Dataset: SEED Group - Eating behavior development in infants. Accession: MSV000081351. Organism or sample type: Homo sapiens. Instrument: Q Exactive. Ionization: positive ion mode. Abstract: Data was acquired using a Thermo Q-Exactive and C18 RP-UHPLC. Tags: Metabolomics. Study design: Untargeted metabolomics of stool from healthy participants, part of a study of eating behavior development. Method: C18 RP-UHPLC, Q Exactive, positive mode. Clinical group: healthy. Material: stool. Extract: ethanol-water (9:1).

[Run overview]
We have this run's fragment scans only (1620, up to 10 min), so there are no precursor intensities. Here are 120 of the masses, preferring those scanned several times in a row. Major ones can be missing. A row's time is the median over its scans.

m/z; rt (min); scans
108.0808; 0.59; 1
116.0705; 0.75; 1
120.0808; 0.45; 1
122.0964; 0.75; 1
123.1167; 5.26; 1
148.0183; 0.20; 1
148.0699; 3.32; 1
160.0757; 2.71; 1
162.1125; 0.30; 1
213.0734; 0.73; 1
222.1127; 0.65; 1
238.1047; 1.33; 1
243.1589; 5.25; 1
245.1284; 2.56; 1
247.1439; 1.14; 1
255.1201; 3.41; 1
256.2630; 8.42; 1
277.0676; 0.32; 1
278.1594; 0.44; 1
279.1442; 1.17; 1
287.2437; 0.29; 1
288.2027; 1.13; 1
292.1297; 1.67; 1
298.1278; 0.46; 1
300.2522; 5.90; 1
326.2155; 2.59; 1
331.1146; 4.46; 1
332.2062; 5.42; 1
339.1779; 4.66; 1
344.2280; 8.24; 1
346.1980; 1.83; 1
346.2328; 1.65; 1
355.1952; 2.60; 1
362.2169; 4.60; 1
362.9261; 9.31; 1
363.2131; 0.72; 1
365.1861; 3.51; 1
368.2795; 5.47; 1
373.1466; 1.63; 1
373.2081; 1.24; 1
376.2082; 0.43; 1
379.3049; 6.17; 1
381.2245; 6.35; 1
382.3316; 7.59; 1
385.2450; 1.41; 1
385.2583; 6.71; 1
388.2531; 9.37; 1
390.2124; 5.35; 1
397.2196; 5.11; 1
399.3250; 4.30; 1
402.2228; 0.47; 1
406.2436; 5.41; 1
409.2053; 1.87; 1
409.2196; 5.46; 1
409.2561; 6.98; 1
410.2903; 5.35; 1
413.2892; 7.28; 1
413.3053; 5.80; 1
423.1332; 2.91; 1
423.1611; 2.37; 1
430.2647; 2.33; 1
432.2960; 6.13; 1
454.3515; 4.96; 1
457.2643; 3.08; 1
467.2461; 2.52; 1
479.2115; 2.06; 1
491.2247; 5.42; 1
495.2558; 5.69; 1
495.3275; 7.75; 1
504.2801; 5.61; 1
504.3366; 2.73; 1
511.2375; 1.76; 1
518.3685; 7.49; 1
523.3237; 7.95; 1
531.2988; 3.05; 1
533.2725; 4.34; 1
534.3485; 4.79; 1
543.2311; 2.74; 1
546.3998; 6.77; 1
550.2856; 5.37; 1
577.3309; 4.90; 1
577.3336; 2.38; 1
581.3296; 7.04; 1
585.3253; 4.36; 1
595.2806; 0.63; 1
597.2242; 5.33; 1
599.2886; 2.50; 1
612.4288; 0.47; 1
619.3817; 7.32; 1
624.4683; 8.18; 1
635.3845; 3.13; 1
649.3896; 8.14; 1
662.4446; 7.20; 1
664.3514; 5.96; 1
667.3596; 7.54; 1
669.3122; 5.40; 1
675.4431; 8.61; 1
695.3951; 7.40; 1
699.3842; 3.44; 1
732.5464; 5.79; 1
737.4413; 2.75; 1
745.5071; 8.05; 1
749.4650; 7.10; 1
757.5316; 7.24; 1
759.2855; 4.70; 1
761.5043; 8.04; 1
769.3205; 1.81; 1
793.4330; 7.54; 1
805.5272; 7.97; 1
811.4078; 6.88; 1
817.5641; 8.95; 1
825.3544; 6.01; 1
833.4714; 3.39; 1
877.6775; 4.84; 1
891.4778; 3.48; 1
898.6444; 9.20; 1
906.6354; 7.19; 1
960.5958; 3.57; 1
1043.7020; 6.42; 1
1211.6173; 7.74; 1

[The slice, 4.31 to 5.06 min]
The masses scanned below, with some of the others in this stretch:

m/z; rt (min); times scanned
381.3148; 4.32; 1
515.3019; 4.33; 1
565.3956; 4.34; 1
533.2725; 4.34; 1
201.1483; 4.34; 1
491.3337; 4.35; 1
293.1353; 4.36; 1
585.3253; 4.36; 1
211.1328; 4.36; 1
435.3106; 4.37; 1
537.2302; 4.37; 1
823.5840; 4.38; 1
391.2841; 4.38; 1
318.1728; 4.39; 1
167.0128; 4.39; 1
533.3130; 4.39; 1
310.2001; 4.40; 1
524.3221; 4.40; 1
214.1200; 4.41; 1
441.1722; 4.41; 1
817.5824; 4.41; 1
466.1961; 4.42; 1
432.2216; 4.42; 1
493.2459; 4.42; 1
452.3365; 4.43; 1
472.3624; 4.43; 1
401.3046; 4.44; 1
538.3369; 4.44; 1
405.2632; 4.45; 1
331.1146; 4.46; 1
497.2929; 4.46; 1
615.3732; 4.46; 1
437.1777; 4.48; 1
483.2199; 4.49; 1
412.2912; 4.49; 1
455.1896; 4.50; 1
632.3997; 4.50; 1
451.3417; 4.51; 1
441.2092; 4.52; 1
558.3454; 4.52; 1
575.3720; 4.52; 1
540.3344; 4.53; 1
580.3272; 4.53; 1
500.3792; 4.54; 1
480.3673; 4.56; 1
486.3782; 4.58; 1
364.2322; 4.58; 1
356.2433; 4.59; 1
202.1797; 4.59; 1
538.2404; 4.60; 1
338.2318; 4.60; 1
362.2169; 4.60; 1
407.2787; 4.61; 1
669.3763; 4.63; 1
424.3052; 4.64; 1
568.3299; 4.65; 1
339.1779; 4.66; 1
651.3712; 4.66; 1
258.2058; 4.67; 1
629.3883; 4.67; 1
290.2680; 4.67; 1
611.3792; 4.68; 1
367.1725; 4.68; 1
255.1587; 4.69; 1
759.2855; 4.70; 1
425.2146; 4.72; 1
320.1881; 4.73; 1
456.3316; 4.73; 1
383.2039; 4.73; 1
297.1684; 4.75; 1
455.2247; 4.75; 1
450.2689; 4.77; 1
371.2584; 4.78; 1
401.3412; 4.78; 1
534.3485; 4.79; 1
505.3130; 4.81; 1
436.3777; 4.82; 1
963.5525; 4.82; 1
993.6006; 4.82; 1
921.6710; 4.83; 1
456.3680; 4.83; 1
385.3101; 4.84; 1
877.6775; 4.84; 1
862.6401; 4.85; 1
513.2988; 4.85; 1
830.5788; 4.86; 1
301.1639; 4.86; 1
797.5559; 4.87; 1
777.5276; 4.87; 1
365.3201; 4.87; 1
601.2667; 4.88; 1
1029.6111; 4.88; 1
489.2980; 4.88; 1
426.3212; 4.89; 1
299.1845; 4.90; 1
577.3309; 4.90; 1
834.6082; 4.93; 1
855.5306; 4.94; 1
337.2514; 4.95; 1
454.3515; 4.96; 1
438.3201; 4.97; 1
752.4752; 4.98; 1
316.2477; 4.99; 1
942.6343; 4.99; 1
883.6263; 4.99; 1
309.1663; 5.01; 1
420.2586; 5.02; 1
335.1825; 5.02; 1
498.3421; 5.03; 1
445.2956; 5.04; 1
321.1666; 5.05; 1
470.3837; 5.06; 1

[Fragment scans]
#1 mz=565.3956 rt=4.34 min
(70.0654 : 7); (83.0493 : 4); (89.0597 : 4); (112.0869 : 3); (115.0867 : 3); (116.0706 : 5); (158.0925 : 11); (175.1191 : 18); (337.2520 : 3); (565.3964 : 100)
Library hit: Arg-CA; C30H52N4O6; [M+H]+; C1CC(O)CC2CC(O)C3C(CC(O)C4(C)C(C(C)CCC(=O)NC(CCCN=C(N)N)C(=O)O)CCC34)C12C.
Peaks:
70.0654 C4H8N+
112.0869 C5H10N3+
115.0867 C5H11N2O+
116.0706 C5H10NO2+
158.0925 C6H12N3O2+
175.1191 C6H15N4O2+
565.3964 C30H53N4O6+ (precursor)

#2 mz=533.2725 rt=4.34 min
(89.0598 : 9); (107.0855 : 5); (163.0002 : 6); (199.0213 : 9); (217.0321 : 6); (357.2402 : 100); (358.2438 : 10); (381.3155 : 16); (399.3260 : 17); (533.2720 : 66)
Best ion formula, uncertain: C27H42NaO9+.
Peaks:
89.0598 C4H9O2+
107.0855 C8H11+
163.0002 C6H4NaO4+
199.0213 C6H8NaO6+
217.0321 C6H10NaO7+
357.2402 C21H34NaO3+
533.2720 C27H42NaO9+ (precursor)

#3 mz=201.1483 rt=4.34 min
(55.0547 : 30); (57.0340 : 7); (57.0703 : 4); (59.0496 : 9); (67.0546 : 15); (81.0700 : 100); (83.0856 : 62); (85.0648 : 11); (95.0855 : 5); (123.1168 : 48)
Ion C11H21O3+, likely [M+H]+ of C11H20O3; structure open.
Peaks:
55.0547 C4H7+
57.0340 C3H5O+
57.0703 C4H9+
59.0496 C3H7O+
67.0546 C5H7+
81.0700 C6H9+
83.0856 C6H11+
85.0648 C5H9O+
95.0855 C7H11+
123.1168 C9H15+ (C2H6O3 lost)

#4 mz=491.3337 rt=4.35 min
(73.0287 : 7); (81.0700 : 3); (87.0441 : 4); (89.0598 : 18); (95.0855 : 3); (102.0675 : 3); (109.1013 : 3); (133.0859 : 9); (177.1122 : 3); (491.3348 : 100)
Fragments with one fitting formula: 109.1013 C8H13+, 95.0855 C7H11+, 89.0598 C4H9O2+, 87.0441 C4H7O2+, 81.0700 C6H9+, 73.0287 C3H5O2+. No confident formula. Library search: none.

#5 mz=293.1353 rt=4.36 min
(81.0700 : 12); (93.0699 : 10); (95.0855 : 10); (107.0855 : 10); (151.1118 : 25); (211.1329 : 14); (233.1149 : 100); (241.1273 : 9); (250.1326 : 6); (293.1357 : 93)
Best ion formula, uncertain: C14H22NaO5+.
Peaks:
81.0700 C6H9+
93.0699 C7H9+
95.0855 C7H11+
107.0855 C8H11+
151.1118 C10H15O+
211.1329 C12H19O3+ (C2H3NaO2 lost)
233.1149 C12H18NaO3+ (C2H4O2 lost)
293.1357 C14H22NaO5+ (precursor)

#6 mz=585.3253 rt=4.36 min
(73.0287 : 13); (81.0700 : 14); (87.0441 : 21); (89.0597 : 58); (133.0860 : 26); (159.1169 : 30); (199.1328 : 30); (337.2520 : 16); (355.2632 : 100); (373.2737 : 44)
Fragments with one fitting formula: 159.1169 C12H15+, 89.0597 C4H9O2+, 87.0441 C4H7O2+, 81.0700 C6H9+, 73.0287 C3H5O2+. No confident formula. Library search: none.

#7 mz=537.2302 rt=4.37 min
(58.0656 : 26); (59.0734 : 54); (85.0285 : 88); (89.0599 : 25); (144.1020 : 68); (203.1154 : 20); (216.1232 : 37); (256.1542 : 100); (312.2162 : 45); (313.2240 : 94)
Fragments with one fitting formula: 144.1020 C7H14NO2+, 89.0599 C4H9O2+, 85.0285 C4H5O2+, 58.0656 C3H8N+. Formula candidates: C22H37N2O13+ 0.11. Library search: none.

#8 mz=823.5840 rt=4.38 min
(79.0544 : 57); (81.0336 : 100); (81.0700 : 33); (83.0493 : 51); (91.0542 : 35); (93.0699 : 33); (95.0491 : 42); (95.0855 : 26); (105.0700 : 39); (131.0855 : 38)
Fragments with one fitting formula: 131.0855 C10H11+, 105.0700 C8H9+, 95.0855 C7H11+, 95.0491 C6H7O+, 93.0699 C7H9+, 91.0542 C7H7+, 83.0493 C5H7O+, 81.0700 C6H9+, 81.0336 C5H5O+, 79.0544 C6H7+. No confident formula. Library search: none.

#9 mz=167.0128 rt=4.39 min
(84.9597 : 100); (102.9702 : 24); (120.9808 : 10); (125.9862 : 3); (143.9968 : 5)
Likely inorganic or metal-containing ion.

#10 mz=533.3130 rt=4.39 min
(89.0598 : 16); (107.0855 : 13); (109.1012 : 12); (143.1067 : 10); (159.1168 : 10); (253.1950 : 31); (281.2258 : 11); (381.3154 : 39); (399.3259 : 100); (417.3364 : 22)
The ion is C27H49O8S+.

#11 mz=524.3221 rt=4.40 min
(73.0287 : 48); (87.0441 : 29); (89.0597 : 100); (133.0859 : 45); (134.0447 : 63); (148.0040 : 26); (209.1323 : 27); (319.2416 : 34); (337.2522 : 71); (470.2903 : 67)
Likely Asp-CA, CC(CCC(=O)NC(CC(=O)O)C(=O)O)C1CCC2C3C(O)CC4CC(O)CCC4(C)C3CC(O)C12C or a close isomer (C28H45NO8, [M+H]+). Likely class: Steroids and steroid derivatives.
Peaks:
73.0287 C3H5O2+
87.0441 C4H7O2+
134.0447 C4H8NO4+
209.1323 C16H17+
470.2903 C28H40NO5+ (3 H2O lost)

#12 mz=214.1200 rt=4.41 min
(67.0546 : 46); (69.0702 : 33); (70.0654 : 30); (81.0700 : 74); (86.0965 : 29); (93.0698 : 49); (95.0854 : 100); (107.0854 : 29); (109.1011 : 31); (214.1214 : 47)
Tentatively DEET, CCN(CC)C(=O)c1cccc(C)c1 (C12H17NO, [M+Na]+). This ion alone may not settle the call.
Peaks:
67.0546 C5H7+
69.0702 C5H9+
70.0654 C4H8N+
81.0700 C6H9+
86.0965 C5H12N+
93.0698 C7H9+
95.0854 C7H11+
107.0854 C8H11+
109.1011 C8H13+
214.1214 C12H17NNaO+ (precursor)

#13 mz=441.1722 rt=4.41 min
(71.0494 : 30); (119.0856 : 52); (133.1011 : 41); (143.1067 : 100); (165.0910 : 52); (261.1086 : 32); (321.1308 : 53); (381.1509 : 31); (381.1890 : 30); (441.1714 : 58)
Losses from the precursor: C2H4O2 to 381.1509, C6H12O6 to 261.1086. Fragments with one fitting formula: 143.1067 C8H15O2+, 119.0856 C9H11+, 71.0494 C4H7O+. No confident formula. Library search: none.

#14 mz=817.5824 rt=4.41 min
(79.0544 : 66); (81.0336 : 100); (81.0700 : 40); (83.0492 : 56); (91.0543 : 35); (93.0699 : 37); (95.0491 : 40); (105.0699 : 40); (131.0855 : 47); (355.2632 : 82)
Best ion formula, uncertain: C48H81O10+.
Peaks:
79.0544 C6H7+
81.0336 C5H5O+
81.0700 C6H9+
83.0492 C5H7O+
91.0543 C7H7+
93.0699 C7H9+
95.0491 C6H7O+
105.0699 C8H9+
131.0855 C10H11+
355.2632 C24H35O2+

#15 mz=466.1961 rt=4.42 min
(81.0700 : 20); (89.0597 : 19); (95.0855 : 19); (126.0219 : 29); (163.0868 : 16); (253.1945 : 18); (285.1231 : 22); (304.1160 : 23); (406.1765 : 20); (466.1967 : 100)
Best ion formula, uncertain: C25H28N3O6+. This scan alone may not settle the call.
Peaks:
81.0700 C6H9+
95.0855 C7H11+
163.0868 C9H11N2O+
253.1945 C19H25+
285.1231 C16H17N2O3+
406.1765 C23H24N3O4+ (C2H4O2 lost)
466.1967 C25H28N3O6+ (precursor)

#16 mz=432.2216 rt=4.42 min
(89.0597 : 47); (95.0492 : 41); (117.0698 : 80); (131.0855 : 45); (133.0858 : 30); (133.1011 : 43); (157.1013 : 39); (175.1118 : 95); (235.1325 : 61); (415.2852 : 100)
Ion C20H34NO9+, likely [M+NH4]+ of C20H30O9; structure open.
Peaks:
89.0597 C4H9O2+
95.0492 C6H7O+
117.0698 C9H9+
131.0855 C10H11+
157.1013 C12H13+
175.1118 C12H15O+
235.1325 C14H19O3+

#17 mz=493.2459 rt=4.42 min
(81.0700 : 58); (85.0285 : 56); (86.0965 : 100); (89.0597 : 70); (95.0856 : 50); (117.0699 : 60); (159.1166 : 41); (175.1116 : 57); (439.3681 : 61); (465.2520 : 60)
Losses from the precursor: CO to 465.2520. Fragments with one fitting formula: 159.1166 C12H15+, 117.0699 C9H9+, 95.0856 C7H11+, 89.0597 C4H9O2+, 86.0965 C5H12N+, 85.0285 C4H5O2+, 81.0700 C6H9+. No confident formula. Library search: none.

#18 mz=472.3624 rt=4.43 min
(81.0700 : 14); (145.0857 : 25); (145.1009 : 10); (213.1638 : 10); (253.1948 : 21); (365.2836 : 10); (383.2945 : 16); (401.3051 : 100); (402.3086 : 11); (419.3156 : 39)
Ion C26H50NO6+, likely [M+NH4]+ of C26H46O6; structure open. Likely class: Steroids and steroid derivatives.
Possible structures for C26H46O6 [M+NH4]+ (probability):
44% 27-Norcholestanehexol, CC(CCC(O)C(O)CO)C1CCC2C3C(O)CC4CC(O)CCC4(C)C3CC(O)C12C
56% not listed
Peaks:
81.0700 C6H9+
145.0857 C7H13O3+
145.1009 C11H13+
213.1638 C16H21+
253.1948 C19H25+
383.2945 C26H39O2+
401.3051 C26H41O3+
419.3156 C26H43O4+ (2 H2O + NH3 lost)

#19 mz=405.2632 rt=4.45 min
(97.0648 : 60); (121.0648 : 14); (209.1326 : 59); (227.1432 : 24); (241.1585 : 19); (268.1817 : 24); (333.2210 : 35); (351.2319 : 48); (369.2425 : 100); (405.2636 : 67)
[M+H]+ of C24H36O5; a weak lead is 7alpha,12alpha-dihydroxy-3-oxochol-4-en-24-oate, CC(CCC(=O)O)C1CCC2C3C(O)CC4=CC(=O)CCC4(C)C3CC(O)C12C or something close to it. Likely class: Steroids and steroid derivatives.
Possible structures for C24H36O5 [M+H]+ (probability):
36% 7alpha,12alpha-dihydroxy-3-oxochol-4-en-24-oate, CC(CCC(=O)O)C1CCC2C3C(O)CC4=CC(=O)CCC4(C)C3CC(O)C12C
12% 3alpha,12alpha-Dihydroxy-6-oxo-5beta-chol-7-en-24-oic Acid, CC(CCC(=O)O)C1CCC2C3=CC(=O)C4CC(O)CCC4(C)C3CC(O)C21C
52% not listed
Peaks:
97.0648 C6H9O+
121.0648 C8H9O+
209.1326 C16H17+
227.1432 C16H19O+
241.1585 C17H21O+
268.1817 C19H24O+•
333.2210 C24H29O+
351.2319 C24H31O2+ (3 H2O lost)
369.2425 C24H33O3+ (2 H2O lost)
405.2636 C24H37O5+ (precursor)

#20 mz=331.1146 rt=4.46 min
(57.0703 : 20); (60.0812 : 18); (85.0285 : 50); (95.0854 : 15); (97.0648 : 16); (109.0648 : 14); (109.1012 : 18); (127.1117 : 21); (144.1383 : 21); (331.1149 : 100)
Best ion formula, uncertain: C16H20NaO6+.
Peaks:
57.0703 C4H9+
85.0285 C4H5O2+
95.0854 C7H11+
97.0648 C6H9O+
109.0648 C7H9O+
109.1012 C8H13+
127.1117 C8H15O+
331.1149 C16H20NaO6+ (precursor)

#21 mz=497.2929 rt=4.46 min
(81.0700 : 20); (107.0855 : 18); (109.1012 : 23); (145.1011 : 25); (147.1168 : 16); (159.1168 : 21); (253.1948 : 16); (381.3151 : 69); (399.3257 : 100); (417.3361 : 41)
The ion is C27H45O6S+.
Peaks:
81.0700 C6H9+
107.0855 C8H11+
109.1012 C8H13+
145.1011 C11H13+
147.1168 C11H15+
159.1168 C12H15+
253.1948 C19H25+
399.3257 C27H43O2+ (H2O4S lost)
417.3361 C27H45O3+ (SO3 lost)

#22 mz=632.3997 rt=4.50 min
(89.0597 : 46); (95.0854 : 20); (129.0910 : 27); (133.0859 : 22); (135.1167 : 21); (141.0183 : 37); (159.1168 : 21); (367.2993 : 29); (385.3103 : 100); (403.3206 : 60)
Ion C32H58NO11+, likely [M+NH4]+ of C32H54O11; structure open. Likely class: Steroids and steroid derivatives.
Peaks:
89.0597 C4H9O2+
95.0854 C7H11+
129.0910 C7H13O2+
135.1167 C10H15+
141.0183 C6H5O4+
159.1168 C12H15+
403.3206 C26H43O3+

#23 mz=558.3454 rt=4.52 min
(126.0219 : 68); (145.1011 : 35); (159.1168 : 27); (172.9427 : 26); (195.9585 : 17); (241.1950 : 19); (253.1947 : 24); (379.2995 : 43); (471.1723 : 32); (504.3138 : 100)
Ion C29H52NO7S+, likely [M+H]+ of C29H51NO7S; structure open. Likely class: Steroids and steroid derivatives.
Peaks:
126.0219 C2H8NO3S+
145.1011 C11H13+
159.1168 C12H15+
241.1950 C18H25+
253.1947 C19H25+
379.2995 C27H39O+
504.3138 C29H46NO4S+ (3 H2O lost)

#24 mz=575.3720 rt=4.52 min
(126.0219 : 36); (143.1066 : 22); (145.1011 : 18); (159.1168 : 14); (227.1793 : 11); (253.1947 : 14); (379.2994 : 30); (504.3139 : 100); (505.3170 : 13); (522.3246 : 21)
Comes out with scan 23, and the two masses fit one molecule, C29H51NO7S, as [M+H]+ there and [M+NH4]+ here. [M+NH4]+ of C29H51NO7S; a weak lead is CC(CCCC(C)C1CCC2C3C(O)CC4CC(O)CCC4(C)C3CC(O)C12C)C(=O)NCCS(=O)(=O)O or something close to it. Likely class: Steroids and steroid derivatives.
Possible structures for C29H51NO7S [M+NH4]+ (probability):
22% CC(CCCC(C)C1CCC2C3C(O)CC4CC(O)CCC4(C)C3CC(O)C12C)C(=O)NCCS(=O)(=O)O
4% CC(CCCC(C)C1CCC2C3C(O)CC4CC(O)CC(O)C4(C)C3CCC12C)C(=O)NCCS(=O)(=O)O
74% not listed
Peaks:
126.0219 C2H8NO3S+
143.1066 C8H15O2+
145.1011 C11H13+
159.1168 C12H15+
227.1793 C17H23+
253.1947 C19H25+
504.3139 C29H46NO4S+
522.3246 C29H48NO5S+ (2 H2O + NH3 lost)

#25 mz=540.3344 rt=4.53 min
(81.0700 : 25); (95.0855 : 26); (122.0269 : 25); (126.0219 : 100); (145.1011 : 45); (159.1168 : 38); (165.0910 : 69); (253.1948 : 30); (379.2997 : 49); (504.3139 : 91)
Appears at about the same time as scan 24, and the two masses fit one molecule, C29H51NO7S, as [M+NH4]+ there and [M+H-H2O]+ here. So this ion is probably C29H50NO6S+.
Possible structures for C29H51NO7S [M+H-H2O]+ (probability):
26% CC(CCCC(C)C1CCC2C3C(O)CC4CC(O)CCC4(C)C3CC(O)C12C)C(=O)NCCS(=O)(=O)O
74% not listed
Peaks:
81.0700 C6H9+
95.0855 C7H11+
122.0269 C3H8NO2S+
126.0219 C2H8NO3S+
145.1011 C11H13+
159.1168 C12H15+
165.0910 C10H13O2+
253.1948 C19H25+
379.2997 C27H39O+
504.3139 C29H46NO4S+ (2 H2O lost)

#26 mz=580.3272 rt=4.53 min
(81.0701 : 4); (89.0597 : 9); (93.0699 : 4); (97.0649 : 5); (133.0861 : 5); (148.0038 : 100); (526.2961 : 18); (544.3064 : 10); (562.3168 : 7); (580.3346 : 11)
Elutes with scan 24, and together they fit one molecule, C29H51NO7S, as [M+NH4]+ there and [M+Na]+ here. So this ion is probably C29H51NNaO7S+.
Peaks:
93.0699 C7H9+
97.0649 C6H9O+
562.3168 C29H49NNaO6S+ (H2O lost)
580.3346 C29H51NNaO7S+ (precursor)

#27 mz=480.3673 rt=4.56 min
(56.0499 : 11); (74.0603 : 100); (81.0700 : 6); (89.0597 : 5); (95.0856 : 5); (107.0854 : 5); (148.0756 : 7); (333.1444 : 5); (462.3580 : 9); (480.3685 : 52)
Ion C28H50NO5+, likely [M+H]+ of C28H49NO5; structure open. Likely class: Steroids and steroid derivatives.
Peaks:
56.0499 C3H6N+
74.0603 C3H8NO+
81.0700 C6H9+
95.0856 C7H11+
107.0854 C8H11+
148.0756 C9H10NO+
462.3580 C28H48NO4+ (H2O lost)
480.3685 C28H50NO5+ (precursor)

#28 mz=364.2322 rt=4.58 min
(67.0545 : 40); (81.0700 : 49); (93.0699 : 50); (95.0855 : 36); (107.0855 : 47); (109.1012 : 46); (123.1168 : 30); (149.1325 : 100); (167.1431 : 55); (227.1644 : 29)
Best ion formula, uncertain: C17H34NO7+.
Peaks:
67.0545 C5H7+
81.0700 C6H9+
93.0699 C7H9+
95.0855 C7H11+
107.0855 C8H11+
109.1012 C8H13+
123.1168 C9H15+
149.1325 C11H17+
167.1431 C11H19O+
227.1644 C13H23O3+

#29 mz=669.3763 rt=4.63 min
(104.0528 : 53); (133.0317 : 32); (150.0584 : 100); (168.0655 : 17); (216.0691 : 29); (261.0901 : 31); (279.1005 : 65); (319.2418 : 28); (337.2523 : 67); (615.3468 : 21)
Ion C34H57N2O9S+, likely [M+H]+ of C34H56N2O9S; structure open. Likely class: Steroids and steroid derivatives.
Possible structures for C34H56N2O9S [M+H]+ (probability):
20% CSCCC(NC(=O)CCC(NC(=O)CCC(C)C1CCC2C3C(O)CC4CC(O)CCC4(C)C3CC(O)C12C)C(=O)O)C(=O)O (in silico)
80% not listed
Peaks:
104.0528 C4H10NS+
133.0317 C5H9O2S+
150.0584 C5H12NO2S+
168.0655 C8H10NO3+
216.0691 C9H14NO3S+
615.3468 C34H51N2O6S+ (3 H2O lost)

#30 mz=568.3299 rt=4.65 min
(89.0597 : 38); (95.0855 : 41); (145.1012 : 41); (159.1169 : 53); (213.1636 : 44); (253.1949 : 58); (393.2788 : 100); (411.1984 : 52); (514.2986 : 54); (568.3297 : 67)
The ion is C30H50NO7S+.
Peaks:
95.0855 C7H11+
145.1012 C11H13+
159.1169 C12H15+
213.1636 C16H21+
253.1949 C19H25+
393.2788 C27H37O2+
514.2986 C30H44NO4S+ (3 H2O lost)
568.3297 C30H50NO7S+ (precursor)

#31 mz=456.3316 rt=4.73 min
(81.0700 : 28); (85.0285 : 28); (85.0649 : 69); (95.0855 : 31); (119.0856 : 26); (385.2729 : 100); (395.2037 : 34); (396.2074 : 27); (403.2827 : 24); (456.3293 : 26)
Best ion formula, uncertain: C25H46NO6+.
Possible structures for C25H42O6 [M+NH4]+ (probability):
14% COC1(O)CCC2(C)C(CC(O)C3C2CC(O)C2(C)C(C(C)CCC(=O)O)CCC32)C1
86% not listed
Peaks:
81.0700 C6H9+
85.0285 C4H5O2+
85.0649 C5H9O+
95.0855 C7H11+
119.0856 C9H11+
385.2729 C25H37O3+
403.2827 C25H39O4+ (2 H2O + NH3 lost)
456.3293 C25H46NO6+ (precursor)

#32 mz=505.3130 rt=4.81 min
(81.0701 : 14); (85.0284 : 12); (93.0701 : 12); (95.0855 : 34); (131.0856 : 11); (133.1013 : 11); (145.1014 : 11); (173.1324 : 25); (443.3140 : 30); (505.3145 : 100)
Ion C27H46NaO7+, likely [M+Na]+ of C27H46O7; structure open.
Peaks:
81.0701 C6H9+
85.0284 C4H5O2+
93.0701 C7H9+
95.0855 C7H11+
131.0856 C10H11+
145.1014 C11H13+
173.1324 C13H17+
443.3140 C26H44NaO4+ (CH2O3 lost)
505.3145 C27H46NaO7+ (precursor)

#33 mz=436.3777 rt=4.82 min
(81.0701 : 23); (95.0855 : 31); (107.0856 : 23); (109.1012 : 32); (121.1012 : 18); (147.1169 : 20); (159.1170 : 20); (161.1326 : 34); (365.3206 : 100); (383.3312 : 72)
The ion is C27H50NO3+. Likely class: Steroids and steroid derivatives.
Possible structures for C27H46O3 [M+NH4]+ (probability):
16% CC(C)=CCCC(C)C1CCC2C3C(O)CC4CC(O)CCC4(C)C3CC(O)C12C
84% not listed
Peaks:
81.0701 C6H9+
95.0855 C7H11+
107.0856 C8H11+
109.1012 C8H13+
121.1012 C9H13+
147.1169 C11H15+
159.1170 C12H15+
161.1326 C12H17+
365.3206 C27H41+
383.3312 C27H43O+ (2 H2O + NH3 lost)

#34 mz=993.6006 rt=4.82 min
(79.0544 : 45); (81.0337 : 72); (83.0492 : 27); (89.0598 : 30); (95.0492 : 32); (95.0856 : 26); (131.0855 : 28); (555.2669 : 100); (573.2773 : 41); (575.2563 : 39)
Fragments with one fitting formula: 131.0855 C10H11+, 95.0856 C7H11+, 95.0492 C6H7O+, 89.0598 C4H9O2+, 83.0492 C5H7O+, 81.0337 C5H5O+, 79.0544 C6H7+. No confident formula. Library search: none.

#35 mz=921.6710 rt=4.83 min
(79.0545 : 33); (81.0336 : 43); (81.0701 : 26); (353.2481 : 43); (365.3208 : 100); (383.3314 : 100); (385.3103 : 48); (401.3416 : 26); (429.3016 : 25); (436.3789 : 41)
Fragments with one fitting formula: 81.0701 C6H9+, 81.0336 C5H5O+, 79.0545 C6H7+. No confident formula. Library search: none.

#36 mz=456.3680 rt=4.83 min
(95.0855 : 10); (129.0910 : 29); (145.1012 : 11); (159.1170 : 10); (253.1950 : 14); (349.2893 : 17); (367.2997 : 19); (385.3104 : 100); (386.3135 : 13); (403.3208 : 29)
[M+NH4]+ of C26H46O5; a weak lead is CC(O)C(O)CCC(C)C1CCC2C3C(O)CC4CC(O)CCC4(C)C3CC(O)C12C or something close to it.
Possible structures for C26H46O5 [M+NH4]+ (probability):
22% CC(O)C(O)CCC(C)C1CCC2C3C(O)CC4CC(O)CCC4(C)C3CC(O)C12C
13% CC(CCC(O)CCO)C1CCC2C3C(O)CC4CC(O)CCC4(C)C3CC(O)C12C
65% not listed
Peaks:
95.0855 C7H11+
129.0910 C7H13O2+
145.1012 C11H13+
159.1170 C12H15+
367.2997 C26H39O+
385.3104 C26H41O2+
403.3208 C26H43O3+ (2 H2O + NH3 lost)

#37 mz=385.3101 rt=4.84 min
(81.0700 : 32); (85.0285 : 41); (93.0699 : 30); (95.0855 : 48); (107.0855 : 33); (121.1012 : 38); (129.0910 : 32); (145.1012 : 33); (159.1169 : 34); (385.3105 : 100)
The ion is C26H41O2+.
Peaks:
81.0700 C6H9+
85.0285 C4H5O2+
93.0699 C7H9+
95.0855 C7H11+
107.0855 C8H11+
121.1012 C9H13+
129.0910 C7H13O2+
145.1012 C11H13+
159.1169 C12H15+
385.3105 C26H41O2+ (precursor)

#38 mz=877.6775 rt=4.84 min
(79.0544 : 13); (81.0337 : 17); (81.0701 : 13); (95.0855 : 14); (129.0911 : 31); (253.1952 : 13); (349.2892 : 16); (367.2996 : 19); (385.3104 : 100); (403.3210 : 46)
Appears at about the same time as scan 36, and together they fit one molecule, C26H46O5, as [M+NH4]+ there and [2M+H]+ here. The ion is then C52H93O10+.
Peaks:
79.0544 C6H7+
81.0337 C5H5O+
81.0701 C6H9+
95.0855 C7H11+
129.0911 C7H13O2+
253.1952 C19H25+
349.2892 C26H37+
367.2996 C26H39O+
385.3104 C26H41O2+
403.3210 C26H43O3+

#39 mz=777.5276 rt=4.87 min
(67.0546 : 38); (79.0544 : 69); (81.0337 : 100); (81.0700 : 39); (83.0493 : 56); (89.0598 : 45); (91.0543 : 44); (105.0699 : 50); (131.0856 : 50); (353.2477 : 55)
Fragments with one fitting formula: 131.0856 C10H11+, 105.0699 C8H9+, 91.0543 C7H7+, 89.0598 C4H9O2+, 83.0493 C5H7O+, 81.0700 C6H9+, 81.0337 C5H5O+, 79.0544 C6H7+, 67.0546 C5H7+. No confident formula. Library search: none.

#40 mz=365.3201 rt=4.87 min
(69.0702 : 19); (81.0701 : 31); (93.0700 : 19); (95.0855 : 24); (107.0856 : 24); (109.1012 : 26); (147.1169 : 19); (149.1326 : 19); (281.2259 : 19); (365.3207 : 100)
The ion is C27H41+. Likely class: Steroids and steroid derivatives.
Peaks:
69.0702 C5H9+
81.0701 C6H9+
93.0700 C7H9+
95.0855 C7H11+
107.0856 C8H11+
109.1012 C8H13+
147.1169 C11H15+
149.1326 C11H17+
281.2259 C21H29+ (C6H12 lost)
365.3207 C27H41+ (precursor)

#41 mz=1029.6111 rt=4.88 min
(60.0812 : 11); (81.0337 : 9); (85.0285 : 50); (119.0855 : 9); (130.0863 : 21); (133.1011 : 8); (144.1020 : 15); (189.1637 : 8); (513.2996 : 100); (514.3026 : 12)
Fragments with one fitting formula: 144.1020 C7H14NO2+, 130.0863 C6H12NO2+, 119.0855 C9H11+, 85.0285 C4H5O2+, 81.0337 C5H5O+, 60.0812 C3H10N+. No confident formula. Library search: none.

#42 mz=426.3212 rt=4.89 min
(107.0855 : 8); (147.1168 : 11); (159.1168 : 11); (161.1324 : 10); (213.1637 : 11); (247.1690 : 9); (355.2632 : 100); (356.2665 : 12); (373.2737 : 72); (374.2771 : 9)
The ion is C24H44NO5+. Likely class: Steroids and steroid derivatives.
Peaks:
107.0855 C8H11+
147.1168 C11H15+
159.1168 C12H15+
161.1324 C12H17+
213.1637 C16H21+
355.2632 C24H35O2+
373.2737 C24H37O3+ (2 H2O + NH3 lost)

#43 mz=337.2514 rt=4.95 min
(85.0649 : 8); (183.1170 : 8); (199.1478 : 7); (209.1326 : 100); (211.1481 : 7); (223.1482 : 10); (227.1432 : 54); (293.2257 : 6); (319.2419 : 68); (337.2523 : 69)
Best ion formula, uncertain: C24H33O+.
Peaks:
85.0649 C5H9O+
183.1170 C14H15+
199.1478 C15H19+
209.1326 C16H17+
211.1481 C16H19+
223.1482 C17H19+
227.1432 C16H19O+
293.2257 C22H29+ (C2H4O lost)
319.2419 C24H31+ (H2O lost)
337.2523 C24H33O+ (precursor)

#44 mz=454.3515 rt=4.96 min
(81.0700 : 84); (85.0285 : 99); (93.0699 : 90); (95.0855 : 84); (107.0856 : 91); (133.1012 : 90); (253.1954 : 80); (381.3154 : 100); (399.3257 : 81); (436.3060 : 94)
[M+H]+ of CAR 19:2;O, C26H47NO5 (rule-based lipid annotation). The places of the oxygens and of any double bond are not determined.
Peaks:
81.0700 C6H9+
85.0285 C4H5O2+
93.0699 C7H9+
95.0855 C7H11+
107.0856 C8H11+

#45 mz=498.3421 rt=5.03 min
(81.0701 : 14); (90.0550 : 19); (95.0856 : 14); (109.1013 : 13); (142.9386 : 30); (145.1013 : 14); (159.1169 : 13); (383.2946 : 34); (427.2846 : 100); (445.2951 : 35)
Ion C27H48NO7+, likely [M+NH4]+ of C27H44O7; structure open. Likely class: Steroids and steroid derivatives.
Possible structures for C27H44O7 [M+NH4]+ (probability):
13% CC(CCCC(C(=O)O)C(=O)O)C1CCC2C3C(O)CC4CC(O)CCC4(C)C3CC(O)C12C (in silico)
87% not listed
Peaks:
81.0701 C6H9+
95.0856 C7H11+
109.1013 C8H13+
145.1013 C11H13+
159.1169 C12H15+
383.2946 C26H39O2+
427.2846 C27H39O4+
445.2951 C27H41O5+ (2 H2O + NH3 lost)

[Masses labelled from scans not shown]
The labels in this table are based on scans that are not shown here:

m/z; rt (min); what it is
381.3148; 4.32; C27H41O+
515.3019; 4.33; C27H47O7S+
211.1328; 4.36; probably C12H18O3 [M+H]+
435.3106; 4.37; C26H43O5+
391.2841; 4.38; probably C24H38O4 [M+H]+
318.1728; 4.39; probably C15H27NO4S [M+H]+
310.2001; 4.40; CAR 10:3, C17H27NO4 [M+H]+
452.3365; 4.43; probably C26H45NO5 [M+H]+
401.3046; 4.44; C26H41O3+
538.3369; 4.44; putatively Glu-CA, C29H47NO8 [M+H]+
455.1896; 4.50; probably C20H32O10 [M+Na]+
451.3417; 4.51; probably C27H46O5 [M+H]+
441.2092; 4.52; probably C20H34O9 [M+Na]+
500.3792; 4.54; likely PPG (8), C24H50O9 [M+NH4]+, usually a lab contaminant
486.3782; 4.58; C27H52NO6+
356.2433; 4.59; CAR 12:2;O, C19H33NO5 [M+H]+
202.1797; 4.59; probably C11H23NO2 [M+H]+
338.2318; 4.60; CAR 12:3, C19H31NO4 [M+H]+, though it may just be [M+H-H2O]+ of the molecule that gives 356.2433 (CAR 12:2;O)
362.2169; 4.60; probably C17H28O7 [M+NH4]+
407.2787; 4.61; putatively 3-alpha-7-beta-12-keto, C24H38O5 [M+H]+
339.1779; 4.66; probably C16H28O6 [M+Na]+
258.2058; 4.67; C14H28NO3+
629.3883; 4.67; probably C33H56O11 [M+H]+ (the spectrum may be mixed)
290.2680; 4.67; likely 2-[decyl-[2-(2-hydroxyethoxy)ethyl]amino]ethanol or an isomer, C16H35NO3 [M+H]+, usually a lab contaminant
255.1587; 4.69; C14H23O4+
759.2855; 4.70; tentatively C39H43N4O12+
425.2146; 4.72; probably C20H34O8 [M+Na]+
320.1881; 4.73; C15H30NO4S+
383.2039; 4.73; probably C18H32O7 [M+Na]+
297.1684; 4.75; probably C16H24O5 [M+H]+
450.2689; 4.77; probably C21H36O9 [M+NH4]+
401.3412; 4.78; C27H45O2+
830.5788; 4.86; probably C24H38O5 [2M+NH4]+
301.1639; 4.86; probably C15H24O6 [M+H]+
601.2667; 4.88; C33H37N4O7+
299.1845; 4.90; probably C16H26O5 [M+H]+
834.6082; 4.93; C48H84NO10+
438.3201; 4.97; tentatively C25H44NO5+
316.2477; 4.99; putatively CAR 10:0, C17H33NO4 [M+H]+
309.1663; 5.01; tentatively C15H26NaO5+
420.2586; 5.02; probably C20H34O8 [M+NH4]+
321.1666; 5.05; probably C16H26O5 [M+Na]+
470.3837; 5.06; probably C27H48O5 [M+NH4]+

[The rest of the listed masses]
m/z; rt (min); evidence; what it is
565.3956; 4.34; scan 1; putatively Arg-CA, C30H52N4O6 [M+H]+
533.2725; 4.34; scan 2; tentatively C27H42NaO9+
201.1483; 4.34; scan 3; probably C11H20O3 [M+H]+
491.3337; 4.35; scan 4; unknown
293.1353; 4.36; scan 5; tentatively C14H22NaO5+
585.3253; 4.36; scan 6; unknown
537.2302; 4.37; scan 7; unknown
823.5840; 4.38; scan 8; unknown
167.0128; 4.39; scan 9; probably an inorganic or metal-containing ion
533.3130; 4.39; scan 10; probably C27H49O8S+
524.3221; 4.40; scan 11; likely Asp-CA or an isomer, C28H45NO8 [M+H]+
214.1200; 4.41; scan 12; tentatively DEET, C12H17NO [M+Na]+
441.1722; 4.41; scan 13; unknown
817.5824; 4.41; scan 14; tentatively C48H81O10+
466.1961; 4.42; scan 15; tentatively C25H28N3O6+
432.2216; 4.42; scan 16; probably C20H30O9 [M+NH4]+
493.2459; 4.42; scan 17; unknown
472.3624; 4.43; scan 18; probably C26H46O6 [M+NH4]+
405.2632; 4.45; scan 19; tentatively 7alpha,12alpha-dihydroxy-3-oxochol-4-en-24-oate or an isomer, C24H36O5 [M+H]+
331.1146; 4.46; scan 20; tentatively C16H20NaO6+
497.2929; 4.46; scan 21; C27H45O6S+
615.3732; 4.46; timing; probably [M+H]+ of the molecule that gives 632.3997 (C32H54O11)
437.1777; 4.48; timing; probably [M+Na]+ of the molecule that gives 432.2216 (C20H30O9)
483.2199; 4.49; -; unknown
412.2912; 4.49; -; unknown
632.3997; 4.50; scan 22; probably C32H54O11 [M+NH4]+
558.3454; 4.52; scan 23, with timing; probably [M+H]+ of the molecule that gives 575.3720 (C29H51NO7S)
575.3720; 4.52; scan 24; tentatively CC(CCCC(C)C1CCC2C3C(O)CC4CC(O)CCC4(C)C3CC(O)C12C)C(=O)NCCS(=O)(=O)O or an isomer, C29H51NO7S [M+NH4]+
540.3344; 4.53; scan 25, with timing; probably [M+H-H2O]+ of the molecule that gives 575.3720 (C29H51NO7S)
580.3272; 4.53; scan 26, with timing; probably [M+Na]+ of the molecule that gives 575.3720 (C29H51NO7S)
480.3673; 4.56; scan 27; probably C28H49NO5 [M+H]+
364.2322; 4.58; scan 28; tentatively C17H34NO7+
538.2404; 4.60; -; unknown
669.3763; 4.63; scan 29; probably C34H56N2O9S [M+H]+
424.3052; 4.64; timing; probably [M+NH4]+ of the molecule that gives 407.2787 (putatively 3-alpha-7-beta-12-keto)
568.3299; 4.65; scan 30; C30H50NO7S+
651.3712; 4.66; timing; probably [M+Na]+ of the molecule that gives 629.3883 (C33H56O11)
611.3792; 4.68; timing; probably [M+H-H2O]+ of the molecule that gives 629.3883 (C33H56O11)
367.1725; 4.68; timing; probably [M+Na]+ of the molecule that gives 362.2169 (C17H28O7)
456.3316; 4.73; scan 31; tentatively C25H46NO6+
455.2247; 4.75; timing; probably [M+Na]+ of the molecule that gives 450.2689 (C21H36O9)
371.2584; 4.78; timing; probably [M+H-2H2O]+ of the molecule that gives 830.5788 (C24H38O5)
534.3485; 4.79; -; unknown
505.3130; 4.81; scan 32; probably C27H46O7 [M+Na]+
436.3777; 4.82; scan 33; C27H50NO3+
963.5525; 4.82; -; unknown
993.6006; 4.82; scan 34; unknown
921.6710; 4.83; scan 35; unknown
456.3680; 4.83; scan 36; tentatively CC(O)C(O)CCC(C)C1CCC2C3C(O)CC4CC(O)CCC4(C)C3CC(O)C12C or an isomer, C26H46O5 [M+NH4]+
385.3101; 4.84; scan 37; C26H41O2+
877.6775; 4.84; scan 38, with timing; probably [2M+H]+ of the molecule that gives 456.3680 (C26H46O5)
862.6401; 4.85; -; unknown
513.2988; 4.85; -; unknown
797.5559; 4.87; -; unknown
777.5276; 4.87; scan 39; unknown
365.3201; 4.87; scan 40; C27H41+
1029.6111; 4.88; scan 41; unknown
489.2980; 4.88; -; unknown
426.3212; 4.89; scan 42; C24H44NO5+
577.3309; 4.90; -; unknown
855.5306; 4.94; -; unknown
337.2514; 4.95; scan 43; tentatively C24H33O+
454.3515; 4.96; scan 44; CAR 19:2;O, C26H47NO5 [M+H]+
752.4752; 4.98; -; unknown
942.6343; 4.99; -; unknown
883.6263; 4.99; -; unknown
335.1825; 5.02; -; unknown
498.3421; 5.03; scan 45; probably C27H44O7 [M+NH4]+
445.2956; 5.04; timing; probably [M+H-2H2O]+ of the molecule that gives 498.3421 (C27H44O7)

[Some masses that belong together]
- At 4.42 min, 2 masses probably come from one molecule, C20H30O9: 432.2216 [M+NH4]+ and 437.1777 [M+Na]+.
- At 4.50 min, 2 masses probably come from one molecule, C32H54O11: 632.3997 [M+NH4]+ and 615.3732 [M+H]+.
- At 4.52 min, 4 masses probably come from one molecule, tentatively CC(CCCC(C)C1CCC2C3C(O)CC4CC(O)CCC4(C)C3CC(O)C12C)C(=O)NCCS(=O)(=O)O or an isomer (C29H51NO7S): 575.3720 [M+NH4]+, 558.3454 [M+H]+, 580.3272 [M+Na]+ and 540.3344 [M+H-H2O]+.
- At 4.60 min, 2 masses probably come from one molecule, C17H28O7: 362.2169 [M+NH4]+ and 367.1725 [M+Na]+.
- At 4.61 min, 2 masses probably come from one molecule, putatively 3-alpha-7-beta-12-keto (C24H38O5): 407.2787 [M+H]+ and 424.3052 [M+NH4]+.
- At 4.67 min, 3 masses probably come from one molecule, C33H56O11: 629.3883 [M+H]+, 651.3712 [M+Na]+ and 611.3792 [M+H-H2O]+.
- At 4.77 min, 2 masses probably come from one molecule, C21H36O9: 450.2689 [M+NH4]+ and 455.2247 [M+Na]+.
- At 4.83 min, 2 masses probably come from one molecule, tentatively CC(O)C(O)CCC(C)C1CCC2C3C(O)CC4CC(O)CCC4(C)C3CC(O)C12C or an isomer (C26H46O5): 456.3680 [M+NH4]+ and 877.6775 [2M+H]+.
- At 4.86 min, 2 masses probably come from one molecule, C24H38O5: 830.5788 [2M+NH4]+ and 371.2584 [M+H-2H2O]+.
- At 5.03 min, 2 masses probably come from one molecule, C27H44O7: 498.3421 [M+NH4]+ and 445.2956 [M+H-2H2O]+.